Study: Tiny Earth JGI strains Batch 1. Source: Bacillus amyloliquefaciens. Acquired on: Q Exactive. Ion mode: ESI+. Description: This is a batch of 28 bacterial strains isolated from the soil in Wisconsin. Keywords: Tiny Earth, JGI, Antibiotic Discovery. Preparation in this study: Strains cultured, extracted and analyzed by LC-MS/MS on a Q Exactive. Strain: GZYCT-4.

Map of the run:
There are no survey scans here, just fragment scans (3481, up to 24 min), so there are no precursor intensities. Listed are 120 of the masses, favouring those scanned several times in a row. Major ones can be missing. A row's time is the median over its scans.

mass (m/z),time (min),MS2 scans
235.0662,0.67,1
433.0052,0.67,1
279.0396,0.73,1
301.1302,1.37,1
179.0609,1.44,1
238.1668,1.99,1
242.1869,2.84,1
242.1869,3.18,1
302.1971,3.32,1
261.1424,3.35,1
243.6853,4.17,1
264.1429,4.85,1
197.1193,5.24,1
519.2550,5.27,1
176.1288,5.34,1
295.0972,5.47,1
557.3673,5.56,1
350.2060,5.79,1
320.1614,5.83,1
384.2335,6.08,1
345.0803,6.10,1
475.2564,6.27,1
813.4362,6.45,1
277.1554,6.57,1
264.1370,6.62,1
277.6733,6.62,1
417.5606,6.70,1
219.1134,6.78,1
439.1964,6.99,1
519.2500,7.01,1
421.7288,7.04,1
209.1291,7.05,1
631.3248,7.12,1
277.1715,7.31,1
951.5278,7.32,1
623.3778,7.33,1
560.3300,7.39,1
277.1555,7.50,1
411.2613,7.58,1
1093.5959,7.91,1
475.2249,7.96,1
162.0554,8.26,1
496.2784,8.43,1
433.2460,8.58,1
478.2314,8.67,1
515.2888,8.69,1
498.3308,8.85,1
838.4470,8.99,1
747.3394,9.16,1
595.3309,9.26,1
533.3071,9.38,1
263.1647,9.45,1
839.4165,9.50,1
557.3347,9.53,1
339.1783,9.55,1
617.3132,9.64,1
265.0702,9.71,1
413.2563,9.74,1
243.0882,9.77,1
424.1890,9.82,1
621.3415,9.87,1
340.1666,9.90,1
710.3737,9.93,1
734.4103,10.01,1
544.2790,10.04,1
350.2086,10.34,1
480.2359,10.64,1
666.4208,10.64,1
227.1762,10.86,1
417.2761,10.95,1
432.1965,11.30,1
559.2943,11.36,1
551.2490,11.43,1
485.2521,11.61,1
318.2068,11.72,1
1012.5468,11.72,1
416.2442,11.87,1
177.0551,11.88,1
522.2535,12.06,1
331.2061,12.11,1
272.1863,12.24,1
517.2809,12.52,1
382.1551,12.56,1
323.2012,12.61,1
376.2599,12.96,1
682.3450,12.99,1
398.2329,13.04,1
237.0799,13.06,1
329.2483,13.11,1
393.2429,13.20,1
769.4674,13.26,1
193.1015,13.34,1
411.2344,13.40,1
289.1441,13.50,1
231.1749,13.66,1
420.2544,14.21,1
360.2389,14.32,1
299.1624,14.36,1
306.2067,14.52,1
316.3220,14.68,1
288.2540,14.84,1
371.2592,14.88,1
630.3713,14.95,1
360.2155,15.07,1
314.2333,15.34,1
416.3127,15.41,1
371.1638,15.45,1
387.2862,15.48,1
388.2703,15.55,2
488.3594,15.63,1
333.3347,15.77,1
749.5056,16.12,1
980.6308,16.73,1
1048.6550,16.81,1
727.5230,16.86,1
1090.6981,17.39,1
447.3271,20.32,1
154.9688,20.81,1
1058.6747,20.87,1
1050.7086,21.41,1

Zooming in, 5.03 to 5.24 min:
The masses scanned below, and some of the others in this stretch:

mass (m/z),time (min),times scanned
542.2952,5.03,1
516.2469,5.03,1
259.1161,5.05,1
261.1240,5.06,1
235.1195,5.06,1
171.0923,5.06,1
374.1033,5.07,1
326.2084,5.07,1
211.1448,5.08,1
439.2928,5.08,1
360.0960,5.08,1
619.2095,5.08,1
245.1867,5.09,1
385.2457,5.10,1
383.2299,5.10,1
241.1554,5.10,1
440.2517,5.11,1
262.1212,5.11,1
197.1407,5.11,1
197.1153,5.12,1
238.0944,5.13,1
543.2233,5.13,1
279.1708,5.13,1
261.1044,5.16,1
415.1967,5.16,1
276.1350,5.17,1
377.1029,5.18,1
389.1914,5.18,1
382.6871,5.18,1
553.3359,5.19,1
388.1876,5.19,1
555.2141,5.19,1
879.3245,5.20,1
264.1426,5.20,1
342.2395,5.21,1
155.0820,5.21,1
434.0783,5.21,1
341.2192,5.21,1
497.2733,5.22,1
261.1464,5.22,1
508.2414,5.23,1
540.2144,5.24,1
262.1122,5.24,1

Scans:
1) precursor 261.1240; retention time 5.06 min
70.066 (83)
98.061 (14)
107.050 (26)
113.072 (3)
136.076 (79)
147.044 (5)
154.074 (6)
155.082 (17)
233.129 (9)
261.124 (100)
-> C14H16N2O3, seen as [M+H]+. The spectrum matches cyclo(tyrosyl-prolyl), O=C1C(Cc2ccc(O)cc2)N=C(O)C2CCCN12 (MSI level 2). Isomers are not excluded. Class: Organic acids and derivatives / Carboxylic acids and derivatives.
Peaks: 70.066 = C4H8N+ pyrrolinium (proline/pyrrolidine immonium); 98.061 = C5H8NO+; 107.050 = C7H7O+ hydroxybenzyl; 113.072 = C5H9N2O+; 136.076 = C8H10NO+ tyrosine immonium; 147.044 = C9H7O2+; 155.082 = C7H11N2O2+ (piece *C1N=C(O)C2CCCN2C1=O); 233.129 = C13H17N2O2+ (CO lost); 261.124 = C14H17N2O3+ precursor

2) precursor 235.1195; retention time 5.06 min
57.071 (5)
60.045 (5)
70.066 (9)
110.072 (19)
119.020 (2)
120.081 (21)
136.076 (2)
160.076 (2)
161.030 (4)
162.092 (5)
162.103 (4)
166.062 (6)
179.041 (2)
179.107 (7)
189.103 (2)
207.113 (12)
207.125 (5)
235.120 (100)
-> Ion formula C11H15N4O2+; adduct and structure open. Class: Carboxylic acids and derivatives.
Peaks: 57.071 = C4H9+; 60.045 = C2H6NO+; 70.066 = C4H8N+; 110.072 = C5H8N3+; 120.081 = C8H10N+; 136.076 = C8H10NO+ (C3H5N3O lost); 160.076 = C10H10NO+ (CH5N3O lost); 162.092 = C10H12NO+ (CH3N3O lost); 162.103 = C9H12N3+ (C2H3NO2 lost); 166.062 = C7H8N3O2+ (C4H7N lost); 207.125 = C10H15N4O+ (CO lost); 235.120 = C11H15N4O2+ precursor

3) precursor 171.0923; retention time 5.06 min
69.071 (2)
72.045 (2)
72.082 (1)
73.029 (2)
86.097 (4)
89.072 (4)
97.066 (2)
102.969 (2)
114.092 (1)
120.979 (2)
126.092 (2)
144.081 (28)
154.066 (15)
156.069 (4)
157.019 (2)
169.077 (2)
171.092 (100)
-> Ion formula C11H11N2+; adduct and structure open.
Peaks: 144.081 = C10H10N+ (HCN lost); 154.066 = C11H8N+ (NH3 lost); 171.092 = C11H11N2+ precursor

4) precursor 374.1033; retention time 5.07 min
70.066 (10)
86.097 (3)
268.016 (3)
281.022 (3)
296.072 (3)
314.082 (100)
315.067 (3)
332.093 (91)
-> Mass differences fit C2H2O to 332.093, C2H4O2 to 314.082. Candidate ion formulas, none certain: C22H16NO5+, score 0.72. Under C22H16NO5+: assigned product ions: 332.093 C20H14NO4+, 314.082 C20H12NO3+. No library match.

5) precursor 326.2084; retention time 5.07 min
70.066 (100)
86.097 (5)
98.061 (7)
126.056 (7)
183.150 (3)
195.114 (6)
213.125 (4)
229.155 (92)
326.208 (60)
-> Tentatively Pro-Pro-Ile, CCC(C)C(NC(=O)C1CCCN1C(=O)C1CCCN1)C(=O)O or a related isomer (C16H27N3O4, [M+H]+). Class: Polypeptides.
Peaks: 70.066 = C4H8N+; 86.097 = C5H12N+; 98.061 = C5H8NO+; 126.056 = C6H8NO2+; 195.114 = C10H15N2O2+; 213.125 = C10H17N2O3+; 229.155 = C11H21N2O3+ (C5H7NO lost); 326.208 = C16H28N3O4+ precursor
Structure candidates for C16H27N3O4 [M+H]+, most likely first: Pro-Pro-Ile, CCC(C)C(NC(=O)C1CCCN1C(=O)C1CCCN1)C(=O)O: 5%; Pro-Pro-Leu, CC(C)CC(NC(=O)C1CCCN1C(=O)C1CCCN1)C(=O)O: 5%; something else: 90%

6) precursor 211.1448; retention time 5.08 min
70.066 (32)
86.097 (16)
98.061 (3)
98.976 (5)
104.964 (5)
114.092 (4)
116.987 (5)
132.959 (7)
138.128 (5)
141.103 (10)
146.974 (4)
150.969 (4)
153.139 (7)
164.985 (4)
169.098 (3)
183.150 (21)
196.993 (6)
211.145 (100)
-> Ion formula C11H19N2O2+; adduct and structure open. Class: Carboxylic acids and derivatives. Possibly formed in the source.
Peaks: 70.066 = C4H8N+; 86.097 = C5H12N+; 98.061 = C5H8NO+; 114.092 = C6H12NO+ (C5H7NO lost); 138.128 = C9H16N+ (C2H3NO2 lost); 141.103 = C7H13N2O+ (C4H6O lost); 153.139 = C9H17N2+ (C2H2O2 lost); 169.098 = C8H13N2O2+ (C3H6 lost); 183.150 = C10H19N2O+ (CO lost); 211.145 = C11H19N2O2+ precursor

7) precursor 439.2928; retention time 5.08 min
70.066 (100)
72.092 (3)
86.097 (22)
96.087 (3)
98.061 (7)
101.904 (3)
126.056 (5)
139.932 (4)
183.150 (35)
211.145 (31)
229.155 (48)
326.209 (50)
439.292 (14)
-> C22H39N4O5+; most likely C22H38N4O5 as [M+H]+. No structure assigned. Class: Polypeptides.
Peaks: 70.066 = C4H8N+; 86.097 = C5H12N+; 98.061 = C5H8NO+; 126.056 = C6H8NO2+; 183.150 = C10H19N2O+; 211.145 = C11H19N2O2+; 229.155 = C11H21N2O3+; 326.209 = C16H28N3O4+; 439.292 = C22H39N4O5+ precursor
Structure candidates for C22H38N4O5 [M+H]+, most likely first: CC(C)CC(N)C(=O)N1CCCC1C(=O)N1CCCC1C(=O)NC(CC(C)C)C(=O)O: 4%; CCC(C)C(NC(=O)C1CCCN1C(=O)C1CCCN1C(=O)C(N)CC(C)C)C(=O)O (in silico): 4%; CCC(C)C(N)C(=O)N1CCCC1C(=O)N1CCCC1C(=O)NC(C(=O)O)C(C)CC (in silico): 3%; CCC(C)C(N)C(=O)N1CCCC1C(=O)N1CCCC1C(=O)NC(CC(C)C)C(=O)O (in silico): 3%; something else: 86%

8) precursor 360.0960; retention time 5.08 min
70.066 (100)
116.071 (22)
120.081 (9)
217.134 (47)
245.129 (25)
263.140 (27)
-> By mass alone: 120.081 C8H10N+, 116.071 C5H10NO2+. No confident formula. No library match.

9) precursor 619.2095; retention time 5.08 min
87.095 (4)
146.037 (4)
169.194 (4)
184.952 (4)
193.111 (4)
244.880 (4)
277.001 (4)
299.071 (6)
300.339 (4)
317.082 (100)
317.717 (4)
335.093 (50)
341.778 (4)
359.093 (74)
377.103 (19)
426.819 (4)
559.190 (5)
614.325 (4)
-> Candidate ion formulas, none certain: C36H31N2O8+, score 0.30. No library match.

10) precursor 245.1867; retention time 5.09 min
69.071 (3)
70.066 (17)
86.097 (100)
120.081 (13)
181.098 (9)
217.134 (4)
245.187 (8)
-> Tentatively H-Leu-Ile-OH, CCC(C)C(NC(=O)C(N)CC(C)C)C(=O)O or a related isomer (C12H24N2O3, [M+H]+). Class: Carboxylic acids and derivatives.
Peaks: 70.066 = C4H8N+; 86.097 = C5H12N+; 120.081 = C8H10N+; 245.187 = C12H25N2O3+ precursor

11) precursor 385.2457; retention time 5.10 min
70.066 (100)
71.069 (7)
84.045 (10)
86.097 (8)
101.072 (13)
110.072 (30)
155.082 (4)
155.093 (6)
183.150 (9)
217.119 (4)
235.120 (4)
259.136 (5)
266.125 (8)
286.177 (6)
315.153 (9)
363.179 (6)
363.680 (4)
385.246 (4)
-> C18H33N4O5+; most likely C18H32N4O5 as [M+H]+. No structure assigned. Class: Polypeptides.
Peaks: 70.066 = C4H8N+; 84.045 = C4H6NO+; 86.097 = C5H12N+; 101.072 = C4H9N2O+; 110.072 = C5H8N3+; 155.082 = C7H11N2O2+; 155.093 = C6H11N4O+; 183.150 = C10H19N2O+; 217.119 = C9H17N2O4+; 286.177 = C13H24N3O4+ (C5H9NO lost); 385.246 = C18H33N4O5+ precursor

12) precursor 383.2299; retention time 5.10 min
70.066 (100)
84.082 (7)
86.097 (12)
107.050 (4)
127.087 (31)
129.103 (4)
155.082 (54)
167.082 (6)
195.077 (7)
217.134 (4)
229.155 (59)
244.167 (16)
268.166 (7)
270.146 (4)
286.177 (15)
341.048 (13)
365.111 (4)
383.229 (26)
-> C18H31N4O5+; most likely C18H30N4O5 as [M+H]+. No structure assigned. Class: Polypeptides.
Peaks: 70.066 = C4H8N+; 84.082 = C5H10N+; 86.097 = C5H12N+; 107.050 = C7H7O+; 127.087 = C6H11N2O+; 129.103 = C6H13N2O+; 155.082 = C7H11N2O2+; 167.082 = C8H11N2O2+; 195.077 = C9H11N2O3+; 229.155 = C11H21N2O3+; 244.167 = C11H22N3O3+; 268.166 = C13H22N3O3+; 286.177 = C13H24N3O4+ (C5H7NO lost); 383.229 = C18H31N4O5+ precursor
Structure candidates for C18H30N4O5 [M+H]+, most likely first: CCC(C)C(NC(=O)C1CCCN1C(=O)CNC(=O)C1CCCN1)C(=O)O (in silico): 13%; CC(C)CC(NC(=O)C1CCCN1C(=O)CNC(=O)C1CCCN1)C(=O)O (in silico): 5%; something else: 82%

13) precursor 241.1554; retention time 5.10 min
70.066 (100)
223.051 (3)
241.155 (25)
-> Ion formula probably C12H21N2O3+.
Peaks: 70.066 = C4H8N+; 241.155 = C12H21N2O3+ precursor

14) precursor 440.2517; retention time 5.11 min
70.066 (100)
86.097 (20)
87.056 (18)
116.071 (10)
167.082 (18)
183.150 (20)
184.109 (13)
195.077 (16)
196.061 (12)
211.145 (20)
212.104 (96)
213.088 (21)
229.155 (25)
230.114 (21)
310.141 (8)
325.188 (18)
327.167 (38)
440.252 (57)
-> C20H34N5O6+; most likely C20H33N5O6 as [M+H]+. No structure assigned.
Peaks: 70.066 = C4H8N+; 86.097 = C5H12N+; 87.056 = C3H7N2O+; 116.071 = C5H10NO2+; 167.082 = C8H11N2O2+; 183.150 = C10H19N2O+; 184.109 = C8H14N3O2+; 195.077 = C9H11N2O3+; 196.061 = C9H10NO4+; 211.145 = C11H19N2O2+; 212.104 = C9H14N3O3+; 213.088 = C9H13N2O4+; 229.155 = C11H21N2O3+; 230.114 = C9H16N3O4+; 310.141 = C14H20N3O5+; 325.188 = C15H25N4O4+; 327.167 = C14H23N4O5+; 440.252 = C20H34N5O6+ precursor
Structure candidates for C20H33N5O6 [M+H]+, most likely first: CCC(C)C(N)C(=O)N1CCCC1C(=O)NC(CC(N)=O)C(=O)N1CCCC1C(=O)O (in silico): 13%; something else: 87%

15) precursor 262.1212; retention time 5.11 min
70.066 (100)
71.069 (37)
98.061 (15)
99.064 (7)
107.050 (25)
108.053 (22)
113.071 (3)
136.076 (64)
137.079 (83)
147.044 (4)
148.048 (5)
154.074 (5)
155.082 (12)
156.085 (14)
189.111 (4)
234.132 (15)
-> By mass alone: 155.082 C7H11N2O2+, 136.076 C8H10NO+, 107.050 C7H7O+, 98.061 C5H8NO+. Often a marker: 136.076 (tyrosine immonium); isomers are possible. No confident formula. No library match.

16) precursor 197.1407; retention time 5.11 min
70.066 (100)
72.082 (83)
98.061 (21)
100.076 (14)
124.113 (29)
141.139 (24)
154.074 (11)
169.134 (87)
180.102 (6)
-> By mass alone: 169.134 C9H17N2O+, 141.139 C8H17N2+, 124.113 C8H14N+, 100.076 C5H10NO+, 98.061 C5H8NO+. No confident formula. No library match.

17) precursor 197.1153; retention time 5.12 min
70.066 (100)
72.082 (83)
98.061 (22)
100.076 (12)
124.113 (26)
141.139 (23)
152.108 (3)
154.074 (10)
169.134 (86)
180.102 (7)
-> By mass alone: 124.113 C8H14N+. No confident formula. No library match.

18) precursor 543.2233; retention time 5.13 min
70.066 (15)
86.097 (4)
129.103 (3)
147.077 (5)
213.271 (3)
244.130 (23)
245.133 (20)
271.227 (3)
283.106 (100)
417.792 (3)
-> Ion formula C28H32N4NaO6+; adduct and structure open. This ion alone may not settle the call.
Peaks: 70.066 = C4H8N+; 86.097 = C5H12N+; 147.077 = C5H11N2O3+; 244.130 = C10H18N3O4+; 245.133 = C19H17+; 283.106 = C14H16N2NaO3+

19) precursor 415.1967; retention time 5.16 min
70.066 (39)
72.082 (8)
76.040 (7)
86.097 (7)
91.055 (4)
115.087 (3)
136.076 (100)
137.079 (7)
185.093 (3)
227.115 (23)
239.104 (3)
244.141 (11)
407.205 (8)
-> By mass alone: 136.076 C8H10NO+, 86.097 C5H12N+. Often a marker: 136.076 (tyrosine immonium); isomers are possible. No confident formula. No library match.

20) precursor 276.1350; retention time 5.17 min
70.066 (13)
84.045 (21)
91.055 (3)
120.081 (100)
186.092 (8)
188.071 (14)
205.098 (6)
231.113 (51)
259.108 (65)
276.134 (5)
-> Ion formula C14H18N3O3+; adduct and structure open. Class: Carboxylic acids and derivatives.
Peaks: 70.066 = C4H8N+; 84.045 = C4H6NO+; 120.081 = C8H10N+; 186.092 = C12H12NO+ (C2H6N2O2 lost); 188.071 = C11H10NO2+ (C3H8N2O lost); 205.098 = C11H13N2O2+ (C3H5NO lost); 231.113 = C13H15N2O2+ (CH3NO lost); 259.108 = C14H15N2O3+ (NH3 lost); 276.134 = C14H18N3O3+ precursor

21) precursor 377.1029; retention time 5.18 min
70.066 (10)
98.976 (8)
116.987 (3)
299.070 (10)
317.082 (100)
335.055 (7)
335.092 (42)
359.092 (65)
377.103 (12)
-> Ion formula C22H17O6+; adduct and structure open.
Peaks: 317.082 = C20H13O4+ (C2H4O2 lost); 335.055 = C19H11O6+ (C3H6 lost); 335.092 = C20H15O5+ (C2H2O lost); 359.092 = C22H15O5+ (H2O lost); 377.103 = C22H17O6+ precursor

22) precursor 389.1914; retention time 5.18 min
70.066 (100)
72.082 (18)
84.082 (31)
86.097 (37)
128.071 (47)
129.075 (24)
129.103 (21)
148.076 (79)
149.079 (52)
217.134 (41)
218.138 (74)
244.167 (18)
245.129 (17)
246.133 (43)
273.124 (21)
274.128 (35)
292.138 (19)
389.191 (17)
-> Ion formula probably C20H26N3O5+. What was isolated is the M+1 isotope of that ion.

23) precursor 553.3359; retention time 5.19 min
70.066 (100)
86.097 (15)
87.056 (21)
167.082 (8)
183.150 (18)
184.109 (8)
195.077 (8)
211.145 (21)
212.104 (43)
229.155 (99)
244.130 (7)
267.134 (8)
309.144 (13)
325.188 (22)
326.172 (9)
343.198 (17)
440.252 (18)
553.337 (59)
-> C26H45N6O7+; most likely C26H44N6O7 as [M+H]+. No structure assigned.
Peaks: 70.066 = C4H8N+; 86.097 = C5H12N+; 87.056 = C3H7N2O+; 167.082 = C8H11N2O2+; 183.150 = C10H19N2O+; 184.109 = C8H14N3O2+; 195.077 = C9H11N2O3+; 211.145 = C11H19N2O2+; 212.104 = C9H14N3O3+; 229.155 = C11H21N2O3+; 244.130 = C10H18N3O4+; 267.134 = C13H19N2O4+; 309.144 = C13H19N5O4+•; 325.188 = C15H25N4O4+; 326.172 = C15H24N3O5+; 343.198 = C15H27N4O5+; 440.252 = C20H34N5O6+; 553.337 = C26H45N6O7+ precursor

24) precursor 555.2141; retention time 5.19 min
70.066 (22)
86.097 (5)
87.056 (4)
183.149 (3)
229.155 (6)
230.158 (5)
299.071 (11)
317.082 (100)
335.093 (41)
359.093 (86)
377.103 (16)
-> Candidate ion formulas, none certain: C32H31N2O7+, score 0.65. Top candidate: [M+H]+ of C32H30N2O7. Under C32H31N2O7+: assigned ions: 377.103 C22H17O6+, 359.093 C22H15O5+, 335.093 C20H15O5+, 317.082 C20H13O4+, 299.071 C20H11O3+, 87.056 C3H7N2O+, 86.097 C5H12N+, 70.066 C4H8N+. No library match.

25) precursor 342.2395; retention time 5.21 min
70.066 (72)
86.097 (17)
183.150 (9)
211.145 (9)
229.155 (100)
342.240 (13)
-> [M+H]+, C17H31N3O4, CCC(C)C(N)C(=O)N1CCCC1C(=O)NC(C(=O)O)C(C)CC, diprotin A [level 2] A positional isomer or stereoisomer could give the same spectrum. Belongs to Organic acids and derivatives / Carboxylic acids and derivatives.
Peaks: 70.066 = C4H8N+; 86.097 = C5H12N+; 183.150 = C10H19N2O+; 211.145 = C11H19N2O2+; 229.155 = C11H21N2O3+; 342.240 = C17H32N3O4+ precursor

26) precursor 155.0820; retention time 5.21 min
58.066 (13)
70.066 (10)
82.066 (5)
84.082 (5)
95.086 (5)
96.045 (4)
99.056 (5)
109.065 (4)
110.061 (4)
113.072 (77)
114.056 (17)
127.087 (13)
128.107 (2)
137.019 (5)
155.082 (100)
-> C7H11N2O2+; most likely C7H10N2O2 as [M+H]+. No structure assigned.
Peaks: 58.066 = C3H8N+ (C4H3NO2 lost); 70.066 = C4H8N+ (C3H3NO2 lost); 82.066 = C5H8N+ (C2H3NO2 lost); 84.082 = C5H10N+ (C2HNO2 lost); 96.045 = C5H6NO+ (C2H5NO lost); 99.056 = C4H7N2O+ (C3H4O lost); 110.061 = C6H8NO+ (CH3NO lost); 113.072 = C5H9N2O+ (C2H2O lost); 114.056 = C5H8NO2+ (C2H3N lost); 127.087 = C6H11N2O+ (CO lost); 155.082 = C7H11N2O2+ precursor

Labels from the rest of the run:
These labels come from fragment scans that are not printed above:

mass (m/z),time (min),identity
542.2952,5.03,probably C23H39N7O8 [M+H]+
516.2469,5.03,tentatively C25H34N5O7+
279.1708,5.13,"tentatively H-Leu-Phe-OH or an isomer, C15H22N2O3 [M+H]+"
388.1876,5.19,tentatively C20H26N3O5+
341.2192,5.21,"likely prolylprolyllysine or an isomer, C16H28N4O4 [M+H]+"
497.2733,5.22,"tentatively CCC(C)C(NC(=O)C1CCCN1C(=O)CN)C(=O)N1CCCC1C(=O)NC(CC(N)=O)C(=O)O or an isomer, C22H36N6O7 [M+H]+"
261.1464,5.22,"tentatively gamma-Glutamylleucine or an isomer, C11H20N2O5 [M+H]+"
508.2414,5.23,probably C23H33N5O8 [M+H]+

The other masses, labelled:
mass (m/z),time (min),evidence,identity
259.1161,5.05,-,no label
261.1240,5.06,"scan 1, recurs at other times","putatively cyclo(tyrosyl-prolyl), C14H16N2O3 [M+H]+ (perhaps background, or a peak's tail)"
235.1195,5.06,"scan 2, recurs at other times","C11H15N4O2+ (perhaps background, or a peak's tail)"
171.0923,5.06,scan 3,C11H11N2+
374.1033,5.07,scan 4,no label
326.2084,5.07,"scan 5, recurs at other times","tentatively Pro-Pro-Ile or an isomer, C16H27N3O4 [M+H]+ (perhaps background, or a peak's tail)"
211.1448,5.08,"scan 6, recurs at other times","C11H19N2O2+ (perhaps background, or a peak's tail)"
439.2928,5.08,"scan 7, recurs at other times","probably C22H38N4O5 [M+H]+ (perhaps background, or a peak's tail)"
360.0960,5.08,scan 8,no label
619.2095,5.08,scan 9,no label
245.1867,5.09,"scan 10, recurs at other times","tentatively H-Leu-Ile-OH or an isomer, C12H24N2O3 [M+H]+ (perhaps background, or a peak's tail)"
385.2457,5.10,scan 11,probably C18H32N4O5 [M+H]+
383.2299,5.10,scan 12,probably C18H30N4O5 [M+H]+
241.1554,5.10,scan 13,tentatively C12H21N2O3+
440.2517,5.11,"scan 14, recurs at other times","probably C20H33N5O6 [M+H]+ (perhaps background, or a peak's tail)"
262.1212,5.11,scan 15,no label
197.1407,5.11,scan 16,no label
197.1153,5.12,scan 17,no label
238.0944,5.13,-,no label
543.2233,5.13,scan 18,probably C28H32N4NaO6+
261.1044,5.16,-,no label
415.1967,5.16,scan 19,no label
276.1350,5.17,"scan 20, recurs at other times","C14H18N3O3+ (perhaps background, or a peak's tail)"
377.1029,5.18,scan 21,C22H17O6+
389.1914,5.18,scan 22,perhaps an isotope peak of C20H26N3O5+
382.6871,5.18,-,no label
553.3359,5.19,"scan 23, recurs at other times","probably C26H44N6O7 [M+H]+ (perhaps background, or a peak's tail)"
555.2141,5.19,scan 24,no label
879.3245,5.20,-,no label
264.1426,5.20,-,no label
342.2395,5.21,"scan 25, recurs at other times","putatively diprotin A or an isomer, C17H31N3O4 [M+H]+ (perhaps background, or a peak's tail)"
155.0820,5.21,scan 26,probably C7H10N2O2 [M+H]+
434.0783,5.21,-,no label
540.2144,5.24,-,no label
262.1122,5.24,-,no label